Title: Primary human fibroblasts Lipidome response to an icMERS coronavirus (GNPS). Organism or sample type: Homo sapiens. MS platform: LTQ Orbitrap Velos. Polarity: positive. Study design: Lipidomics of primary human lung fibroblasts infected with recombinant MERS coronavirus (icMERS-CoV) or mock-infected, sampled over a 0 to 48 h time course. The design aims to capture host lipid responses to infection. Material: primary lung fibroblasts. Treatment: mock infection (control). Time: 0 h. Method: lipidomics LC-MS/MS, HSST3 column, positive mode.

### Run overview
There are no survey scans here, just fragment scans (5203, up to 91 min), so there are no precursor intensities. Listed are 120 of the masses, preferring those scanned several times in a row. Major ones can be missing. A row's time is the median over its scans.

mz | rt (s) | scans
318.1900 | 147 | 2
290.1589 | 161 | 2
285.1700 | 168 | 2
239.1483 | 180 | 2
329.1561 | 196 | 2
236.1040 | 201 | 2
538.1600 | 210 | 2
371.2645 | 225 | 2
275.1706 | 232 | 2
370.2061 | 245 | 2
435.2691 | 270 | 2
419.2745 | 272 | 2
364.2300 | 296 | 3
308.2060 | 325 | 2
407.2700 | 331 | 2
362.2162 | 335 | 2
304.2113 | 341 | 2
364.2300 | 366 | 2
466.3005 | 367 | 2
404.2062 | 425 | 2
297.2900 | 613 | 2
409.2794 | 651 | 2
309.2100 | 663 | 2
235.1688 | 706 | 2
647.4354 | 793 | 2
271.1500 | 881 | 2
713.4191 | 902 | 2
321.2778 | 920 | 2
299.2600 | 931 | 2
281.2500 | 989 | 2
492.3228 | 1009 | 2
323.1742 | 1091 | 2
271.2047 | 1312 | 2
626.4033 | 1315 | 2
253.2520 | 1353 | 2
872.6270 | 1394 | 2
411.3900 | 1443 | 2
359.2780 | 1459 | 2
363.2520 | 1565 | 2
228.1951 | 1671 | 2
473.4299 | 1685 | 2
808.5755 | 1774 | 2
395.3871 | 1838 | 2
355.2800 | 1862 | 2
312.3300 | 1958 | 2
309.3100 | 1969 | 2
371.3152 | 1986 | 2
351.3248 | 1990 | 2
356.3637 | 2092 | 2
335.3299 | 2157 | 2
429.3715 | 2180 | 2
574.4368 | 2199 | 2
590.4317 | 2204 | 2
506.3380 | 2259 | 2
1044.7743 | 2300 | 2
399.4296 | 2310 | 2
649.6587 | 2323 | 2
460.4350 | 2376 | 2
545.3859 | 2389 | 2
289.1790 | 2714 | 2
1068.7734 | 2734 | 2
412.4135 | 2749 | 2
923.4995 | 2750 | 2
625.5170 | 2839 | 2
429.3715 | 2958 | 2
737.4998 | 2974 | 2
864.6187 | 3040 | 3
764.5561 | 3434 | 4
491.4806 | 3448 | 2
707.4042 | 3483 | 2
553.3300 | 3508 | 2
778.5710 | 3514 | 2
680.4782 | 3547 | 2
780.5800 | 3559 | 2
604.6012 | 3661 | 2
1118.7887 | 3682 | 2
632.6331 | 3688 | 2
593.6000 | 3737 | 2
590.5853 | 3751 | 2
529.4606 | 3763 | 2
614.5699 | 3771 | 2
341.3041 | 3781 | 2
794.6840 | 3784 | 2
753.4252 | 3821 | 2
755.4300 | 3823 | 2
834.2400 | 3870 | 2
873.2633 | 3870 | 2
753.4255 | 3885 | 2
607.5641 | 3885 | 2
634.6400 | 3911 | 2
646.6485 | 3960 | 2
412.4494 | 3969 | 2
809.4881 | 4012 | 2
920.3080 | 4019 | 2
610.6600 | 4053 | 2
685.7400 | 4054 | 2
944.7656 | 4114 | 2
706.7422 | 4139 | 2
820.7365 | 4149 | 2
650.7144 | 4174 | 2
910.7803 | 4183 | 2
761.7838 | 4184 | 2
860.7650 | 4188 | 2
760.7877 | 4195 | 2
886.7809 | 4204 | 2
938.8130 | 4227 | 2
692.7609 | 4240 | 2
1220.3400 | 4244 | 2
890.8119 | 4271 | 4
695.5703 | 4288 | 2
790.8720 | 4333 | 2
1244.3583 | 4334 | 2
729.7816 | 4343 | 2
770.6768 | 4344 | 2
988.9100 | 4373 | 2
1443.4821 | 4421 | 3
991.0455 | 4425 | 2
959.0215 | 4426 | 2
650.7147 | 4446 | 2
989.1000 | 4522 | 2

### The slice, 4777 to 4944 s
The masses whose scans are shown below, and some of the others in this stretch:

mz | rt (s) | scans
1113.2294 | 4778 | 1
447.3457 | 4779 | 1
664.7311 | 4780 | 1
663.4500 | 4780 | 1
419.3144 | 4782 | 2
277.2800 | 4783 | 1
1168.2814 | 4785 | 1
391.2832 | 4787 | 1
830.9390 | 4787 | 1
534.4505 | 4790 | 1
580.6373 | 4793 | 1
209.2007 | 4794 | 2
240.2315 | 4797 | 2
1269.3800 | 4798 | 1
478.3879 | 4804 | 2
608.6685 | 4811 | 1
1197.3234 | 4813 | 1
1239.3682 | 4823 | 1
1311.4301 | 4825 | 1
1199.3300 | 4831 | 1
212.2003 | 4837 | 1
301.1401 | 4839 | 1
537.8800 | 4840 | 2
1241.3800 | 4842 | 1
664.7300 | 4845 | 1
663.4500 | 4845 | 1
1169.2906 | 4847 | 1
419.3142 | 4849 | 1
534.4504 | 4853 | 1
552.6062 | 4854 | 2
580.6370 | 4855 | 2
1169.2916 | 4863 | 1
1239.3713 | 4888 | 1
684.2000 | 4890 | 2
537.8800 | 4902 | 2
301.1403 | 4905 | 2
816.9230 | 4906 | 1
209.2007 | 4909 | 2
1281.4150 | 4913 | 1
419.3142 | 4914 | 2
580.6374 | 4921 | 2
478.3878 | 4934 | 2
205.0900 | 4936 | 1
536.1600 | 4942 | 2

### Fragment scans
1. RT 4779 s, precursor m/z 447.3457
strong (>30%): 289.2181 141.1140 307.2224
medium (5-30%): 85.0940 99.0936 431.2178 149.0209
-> Ion formula probably C28H47O4+. Much of the strong signal is not assigned to this ion.

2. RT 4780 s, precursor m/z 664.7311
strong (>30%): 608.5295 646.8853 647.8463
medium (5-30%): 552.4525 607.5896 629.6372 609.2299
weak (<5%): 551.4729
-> Reads as inorganic or metal-containing ion.

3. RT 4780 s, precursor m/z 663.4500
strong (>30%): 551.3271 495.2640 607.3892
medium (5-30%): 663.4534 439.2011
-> Likely Tris(2,4-di-tert-butylphenyl)phosphate, CC(C)(C)c1ccc(OP(=O)(Oc2ccc(C(C)(C)C)cc2C(C)(C)C)Oc2ccc(C(C)(C)C)cc2C(C)(C)C)c(C(C)(C)C)c1 or a close isomer (C42H63O4P, [M+H]+). Likely class: Organic phosphoric acids and derivatives.
Fragment ions: 663.4534 C42H64O4P+ precursor; 607.3892 C38H56O4P+ (loss of C4H8); 551.3271 C34H48O4P+ (loss of C8H16); 495.2640 C30H40O4P+ (loss of C12H24); 439.2011 C26H32O4P+
Candidates for C42H63O4P [M+H]+, with the chance of each: Tris(2,4-di-tert-butylphenyl)phosphate, CC(C)(C)c1ccc(OP(=O)(Oc2ccc(C(C)(C)C)cc2C(C)(C)C)Oc2ccc(C(C)(C)C)cc2C(C)(C)C)c(C(C)(C)C)c1 49%; tris(3,5-ditert-butylphenyl) phosphate, CC(C)(C)c1cc(OP(=O)(Oc2cc(C(C)(C)C)cc(C(C)(C)C)c2)Oc2cc(C(C)(C)C)cc(C(C)(C)C)c2)cc(C(C)(C)C)c1 4%; none of these 47%

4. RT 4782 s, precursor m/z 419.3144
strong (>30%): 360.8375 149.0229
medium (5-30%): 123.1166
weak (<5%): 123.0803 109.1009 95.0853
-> Ion C26H43O4+, likely [M+H]+ of C26H42O4; structure open. Much of the strong signal is not assigned to this ion.

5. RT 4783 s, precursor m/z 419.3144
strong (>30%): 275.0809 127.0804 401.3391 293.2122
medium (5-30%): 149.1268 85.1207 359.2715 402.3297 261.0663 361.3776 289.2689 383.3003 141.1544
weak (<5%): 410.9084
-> Ion formula probably C26H43O4+. This scan alone may not settle the call. Much of the strong signal is not assigned to this ion.

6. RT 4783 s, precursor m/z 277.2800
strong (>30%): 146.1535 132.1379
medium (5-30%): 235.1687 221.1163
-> Unassigned.

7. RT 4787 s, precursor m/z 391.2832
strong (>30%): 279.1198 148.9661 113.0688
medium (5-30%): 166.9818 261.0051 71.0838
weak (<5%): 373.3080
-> Ion formula probably C24H39O4+. This scan alone may not settle the call. Much of the strong signal is not assigned to this ion.

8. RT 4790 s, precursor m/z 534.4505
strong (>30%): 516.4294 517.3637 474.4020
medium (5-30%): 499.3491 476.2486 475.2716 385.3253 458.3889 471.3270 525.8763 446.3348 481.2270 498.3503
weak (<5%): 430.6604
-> Ion formula probably C33H60NO4+. This scan alone may not settle the call.

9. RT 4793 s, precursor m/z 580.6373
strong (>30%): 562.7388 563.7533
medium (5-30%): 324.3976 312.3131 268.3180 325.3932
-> Reads as inorganic or metal-containing ion. This scan alone may not settle the call.

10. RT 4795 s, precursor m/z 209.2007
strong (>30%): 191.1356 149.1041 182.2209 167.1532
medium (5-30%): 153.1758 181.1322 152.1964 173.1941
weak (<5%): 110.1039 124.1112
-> The ion is C13H25N2+. This scan alone may not settle the call. Much of the strong signal is not assigned to this ion.

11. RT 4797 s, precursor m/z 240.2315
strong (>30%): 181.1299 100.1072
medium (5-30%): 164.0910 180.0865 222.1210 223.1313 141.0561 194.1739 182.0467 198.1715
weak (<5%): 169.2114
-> Ion formula probably C15H30NO+. This scan alone may not settle the call. Much of the strong signal is not assigned to this ion.

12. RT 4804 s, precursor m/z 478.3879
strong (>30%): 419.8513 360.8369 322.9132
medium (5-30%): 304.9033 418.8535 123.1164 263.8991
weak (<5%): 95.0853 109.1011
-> Ion formula probably C29H52NO4+. This scan alone may not settle the call. Much of the strong signal is not assigned to this ion.

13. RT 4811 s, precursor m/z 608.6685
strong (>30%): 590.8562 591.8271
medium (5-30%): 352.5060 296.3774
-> Reads as inorganic or metal-containing ion. This scan alone may not settle the call.

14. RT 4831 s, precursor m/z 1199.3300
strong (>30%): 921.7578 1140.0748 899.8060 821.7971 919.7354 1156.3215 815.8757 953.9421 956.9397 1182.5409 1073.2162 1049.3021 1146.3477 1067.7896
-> Neutral losses: HNCO to 1156.3215.

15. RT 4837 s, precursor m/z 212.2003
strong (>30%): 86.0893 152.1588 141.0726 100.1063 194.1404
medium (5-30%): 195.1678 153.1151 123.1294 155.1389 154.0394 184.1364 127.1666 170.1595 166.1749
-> Ion formula probably C13H26NO+. Much of the strong signal is not assigned to this ion.

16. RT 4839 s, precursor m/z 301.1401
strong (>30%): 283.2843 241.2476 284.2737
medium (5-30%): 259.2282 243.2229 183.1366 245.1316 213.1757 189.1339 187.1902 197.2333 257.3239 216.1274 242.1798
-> Ion formula probably C16H22NaO4+. Much of the strong signal is not assigned to this ion.

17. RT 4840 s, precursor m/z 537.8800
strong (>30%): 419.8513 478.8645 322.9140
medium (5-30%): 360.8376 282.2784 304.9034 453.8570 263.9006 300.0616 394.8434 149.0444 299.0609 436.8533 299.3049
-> Reads as inorganic or metal-containing ion.

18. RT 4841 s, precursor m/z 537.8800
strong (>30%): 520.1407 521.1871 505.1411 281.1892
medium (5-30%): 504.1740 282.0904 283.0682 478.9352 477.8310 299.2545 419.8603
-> Reads as inorganic or metal-containing ion. This scan alone may not settle the call.

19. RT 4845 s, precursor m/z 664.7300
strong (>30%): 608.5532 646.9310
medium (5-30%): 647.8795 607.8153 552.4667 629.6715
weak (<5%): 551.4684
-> Reads as inorganic or metal-containing ion. This scan alone may not settle the call.

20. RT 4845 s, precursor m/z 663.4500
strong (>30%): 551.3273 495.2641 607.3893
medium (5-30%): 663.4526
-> Likely Tris(2,4-di-tert-butylphenyl)phosphate, CC(C)(C)c1ccc(OP(=O)(Oc2ccc(C(C)(C)C)cc2C(C)(C)C)Oc2ccc(C(C)(C)C)cc2C(C)(C)C)c(C(C)(C)C)c1 or a close isomer (C42H63O4P, [M+H]+). Likely class: Organic phosphoric acids and derivatives.
Fragment ions: 663.4526 C42H64O4P+ precursor; 607.3893 C38H56O4P+ (loss of C4H8); 551.3273 C34H48O4P+ (loss of C8H16); 495.2641 C30H40O4P+ (loss of C12H24)
Candidates for C42H63O4P [M+H]+, with the chance of each: Tris(2,4-di-tert-butylphenyl)phosphate, CC(C)(C)c1ccc(OP(=O)(Oc2ccc(C(C)(C)C)cc2C(C)(C)C)Oc2ccc(C(C)(C)C)cc2C(C)(C)C)c(C(C)(C)C)c1 49%; tris(3,5-ditert-butylphenyl) phosphate, CC(C)(C)c1cc(OP(=O)(Oc2cc(C(C)(C)C)cc(C(C)(C)C)c2)Oc2cc(C(C)(C)C)cc(C(C)(C)C)c2)cc(C(C)(C)C)c1 4%; none of these 47%

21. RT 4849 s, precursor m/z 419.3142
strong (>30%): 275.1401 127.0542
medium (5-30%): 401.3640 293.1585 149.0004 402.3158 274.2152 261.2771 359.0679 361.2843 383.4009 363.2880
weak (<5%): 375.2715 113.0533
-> Ion formula probably C26H43O4+. This scan alone may not settle the call. Much of the strong signal is not assigned to this ion.

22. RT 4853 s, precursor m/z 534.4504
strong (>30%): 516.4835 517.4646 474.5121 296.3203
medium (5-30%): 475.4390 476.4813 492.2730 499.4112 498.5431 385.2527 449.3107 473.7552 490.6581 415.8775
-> Ion formula probably C33H60NO4+. This scan alone may not settle the call.

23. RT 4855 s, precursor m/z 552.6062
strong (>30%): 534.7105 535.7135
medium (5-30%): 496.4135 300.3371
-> Ion formula probably C37H78NO+. This scan alone may not settle the call.

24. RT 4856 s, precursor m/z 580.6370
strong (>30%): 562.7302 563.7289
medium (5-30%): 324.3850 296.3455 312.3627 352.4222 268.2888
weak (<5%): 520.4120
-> Reads as inorganic or metal-containing ion.

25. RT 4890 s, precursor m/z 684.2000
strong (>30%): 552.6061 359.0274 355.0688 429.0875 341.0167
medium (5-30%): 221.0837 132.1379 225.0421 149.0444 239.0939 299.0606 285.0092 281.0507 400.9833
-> Reads as siloxane background ion.

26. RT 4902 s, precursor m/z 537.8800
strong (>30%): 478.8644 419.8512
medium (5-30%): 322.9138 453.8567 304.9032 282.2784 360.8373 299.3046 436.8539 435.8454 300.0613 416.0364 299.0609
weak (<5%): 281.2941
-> Reads as inorganic or metal-containing ion.

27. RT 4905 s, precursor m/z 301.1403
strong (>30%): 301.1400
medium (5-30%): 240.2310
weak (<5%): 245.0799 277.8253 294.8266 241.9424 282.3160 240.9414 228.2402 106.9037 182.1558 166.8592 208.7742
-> Ion formula probably C16H22NaO4+. This scan alone may not settle the call.

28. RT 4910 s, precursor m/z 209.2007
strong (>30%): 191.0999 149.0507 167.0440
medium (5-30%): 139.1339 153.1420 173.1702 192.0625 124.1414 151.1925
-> The ion is C13H25N2+. This scan alone may not settle the call. Much of the strong signal is not assigned to this ion.

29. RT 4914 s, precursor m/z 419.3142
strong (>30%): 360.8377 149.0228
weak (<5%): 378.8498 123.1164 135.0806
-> Ion C26H43O4+, likely [M+H]+ of C26H42O4; structure open. Much of the strong signal is not assigned to this ion.

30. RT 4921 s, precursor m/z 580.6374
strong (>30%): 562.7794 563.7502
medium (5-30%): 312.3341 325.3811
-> Ion formula probably C39H82NO+.

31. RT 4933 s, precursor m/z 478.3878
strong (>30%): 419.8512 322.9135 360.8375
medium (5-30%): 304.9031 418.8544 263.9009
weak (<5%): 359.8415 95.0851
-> Ion formula probably C29H52NO4+. This scan alone may not settle the call. Much of the strong signal is not assigned to this ion.

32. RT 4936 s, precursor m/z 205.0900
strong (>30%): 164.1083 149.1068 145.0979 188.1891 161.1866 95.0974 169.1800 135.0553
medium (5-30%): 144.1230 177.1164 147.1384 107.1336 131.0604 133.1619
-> Unknown.

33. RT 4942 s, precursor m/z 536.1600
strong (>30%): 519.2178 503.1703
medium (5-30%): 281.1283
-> Reads as siloxane background ion. This scan alone may not settle the call.

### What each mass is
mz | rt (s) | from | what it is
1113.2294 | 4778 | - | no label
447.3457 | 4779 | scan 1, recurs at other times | tentatively C28H47O4+ (the spectrum may be mixed) (perhaps background, or a peak's tail)
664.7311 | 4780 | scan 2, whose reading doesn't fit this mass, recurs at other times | no label (perhaps background, or a peak's tail)
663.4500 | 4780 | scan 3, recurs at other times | likely Tris(2,4-di-tert-butylphenyl)phosphate or an isomer, C42H63O4P [M+H]+, usually a lab contaminant (perhaps background, or a peak's tail)
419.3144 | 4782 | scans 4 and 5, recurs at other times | probably C26H42O4 [M+H]+ (the spectrum may be mixed) (perhaps background, or a peak's tail)
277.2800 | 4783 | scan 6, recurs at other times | no label (perhaps background, or a peak's tail)
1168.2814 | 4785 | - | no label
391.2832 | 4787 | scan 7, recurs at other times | tentatively C24H39O4+ (the spectrum may be mixed) (perhaps background, or a peak's tail)
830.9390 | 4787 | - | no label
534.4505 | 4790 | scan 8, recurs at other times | tentatively C33H60NO4+ (perhaps background, or a peak's tail)
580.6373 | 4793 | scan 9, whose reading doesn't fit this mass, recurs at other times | no label (perhaps background, or a peak's tail)
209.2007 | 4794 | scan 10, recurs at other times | probably C13H25N2+ (the spectrum may be mixed) (perhaps background, or a peak's tail)
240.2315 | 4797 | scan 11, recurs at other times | tentatively C15H30NO+ (the spectrum may be mixed) (perhaps background, or a peak's tail)
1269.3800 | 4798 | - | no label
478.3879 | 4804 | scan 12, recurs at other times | tentatively C29H52NO4+ (the spectrum may be mixed) (perhaps background, or a peak's tail)
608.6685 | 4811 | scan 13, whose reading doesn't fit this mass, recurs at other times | no label (perhaps background, or a peak's tail)
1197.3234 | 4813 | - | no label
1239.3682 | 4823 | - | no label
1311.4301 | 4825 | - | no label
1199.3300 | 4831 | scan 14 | no label
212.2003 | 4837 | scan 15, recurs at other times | tentatively C13H26NO+ (the spectrum may be mixed) (perhaps background, or a peak's tail)
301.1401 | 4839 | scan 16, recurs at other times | tentatively C16H22NaO4+ (the spectrum may be mixed) (perhaps background, or a peak's tail)
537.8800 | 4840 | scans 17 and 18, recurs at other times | probably an inorganic or metal-containing ion (perhaps background, or a peak's tail)
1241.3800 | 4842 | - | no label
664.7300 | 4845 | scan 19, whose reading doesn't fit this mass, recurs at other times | no label (perhaps background, or a peak's tail)
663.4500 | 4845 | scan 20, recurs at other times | likely Tris(2,4-di-tert-butylphenyl)phosphate or an isomer, C42H63O4P [M+H]+, usually a lab contaminant (perhaps background, or a peak's tail)
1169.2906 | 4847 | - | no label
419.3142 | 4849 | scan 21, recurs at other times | tentatively C26H43O4+ (the spectrum may be mixed) (perhaps background, or a peak's tail)
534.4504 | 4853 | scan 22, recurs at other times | tentatively C33H60NO4+ (perhaps background, or a peak's tail)
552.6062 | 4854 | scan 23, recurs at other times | tentatively C37H78NO+ (perhaps background, or a peak's tail)
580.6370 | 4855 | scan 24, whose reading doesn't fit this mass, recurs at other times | no label (perhaps background, or a peak's tail)
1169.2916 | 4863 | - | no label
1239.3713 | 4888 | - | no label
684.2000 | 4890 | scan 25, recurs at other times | probably a siloxane background ion (perhaps background, or a peak's tail)
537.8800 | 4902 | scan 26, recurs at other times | probably an inorganic or metal-containing ion (perhaps background, or a peak's tail)
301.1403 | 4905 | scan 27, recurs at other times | tentatively C16H22NaO4+ (perhaps background, or a peak's tail)
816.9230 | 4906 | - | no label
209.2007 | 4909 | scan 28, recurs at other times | probably C13H25N2+ (the spectrum may be mixed) (perhaps background, or a peak's tail)
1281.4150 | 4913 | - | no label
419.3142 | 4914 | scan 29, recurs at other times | probably C26H42O4 [M+H]+ (the spectrum may be mixed) (perhaps background, or a peak's tail)
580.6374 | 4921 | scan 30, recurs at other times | tentatively C39H82NO+ (perhaps background, or a peak's tail)
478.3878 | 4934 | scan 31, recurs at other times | tentatively C29H52NO4+ (the spectrum may be mixed) (perhaps background, or a peak's tail)
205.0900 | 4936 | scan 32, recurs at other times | no label (perhaps background, or a peak's tail)
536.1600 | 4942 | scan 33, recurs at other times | probably a siloxane background ion (perhaps background, or a peak's tail)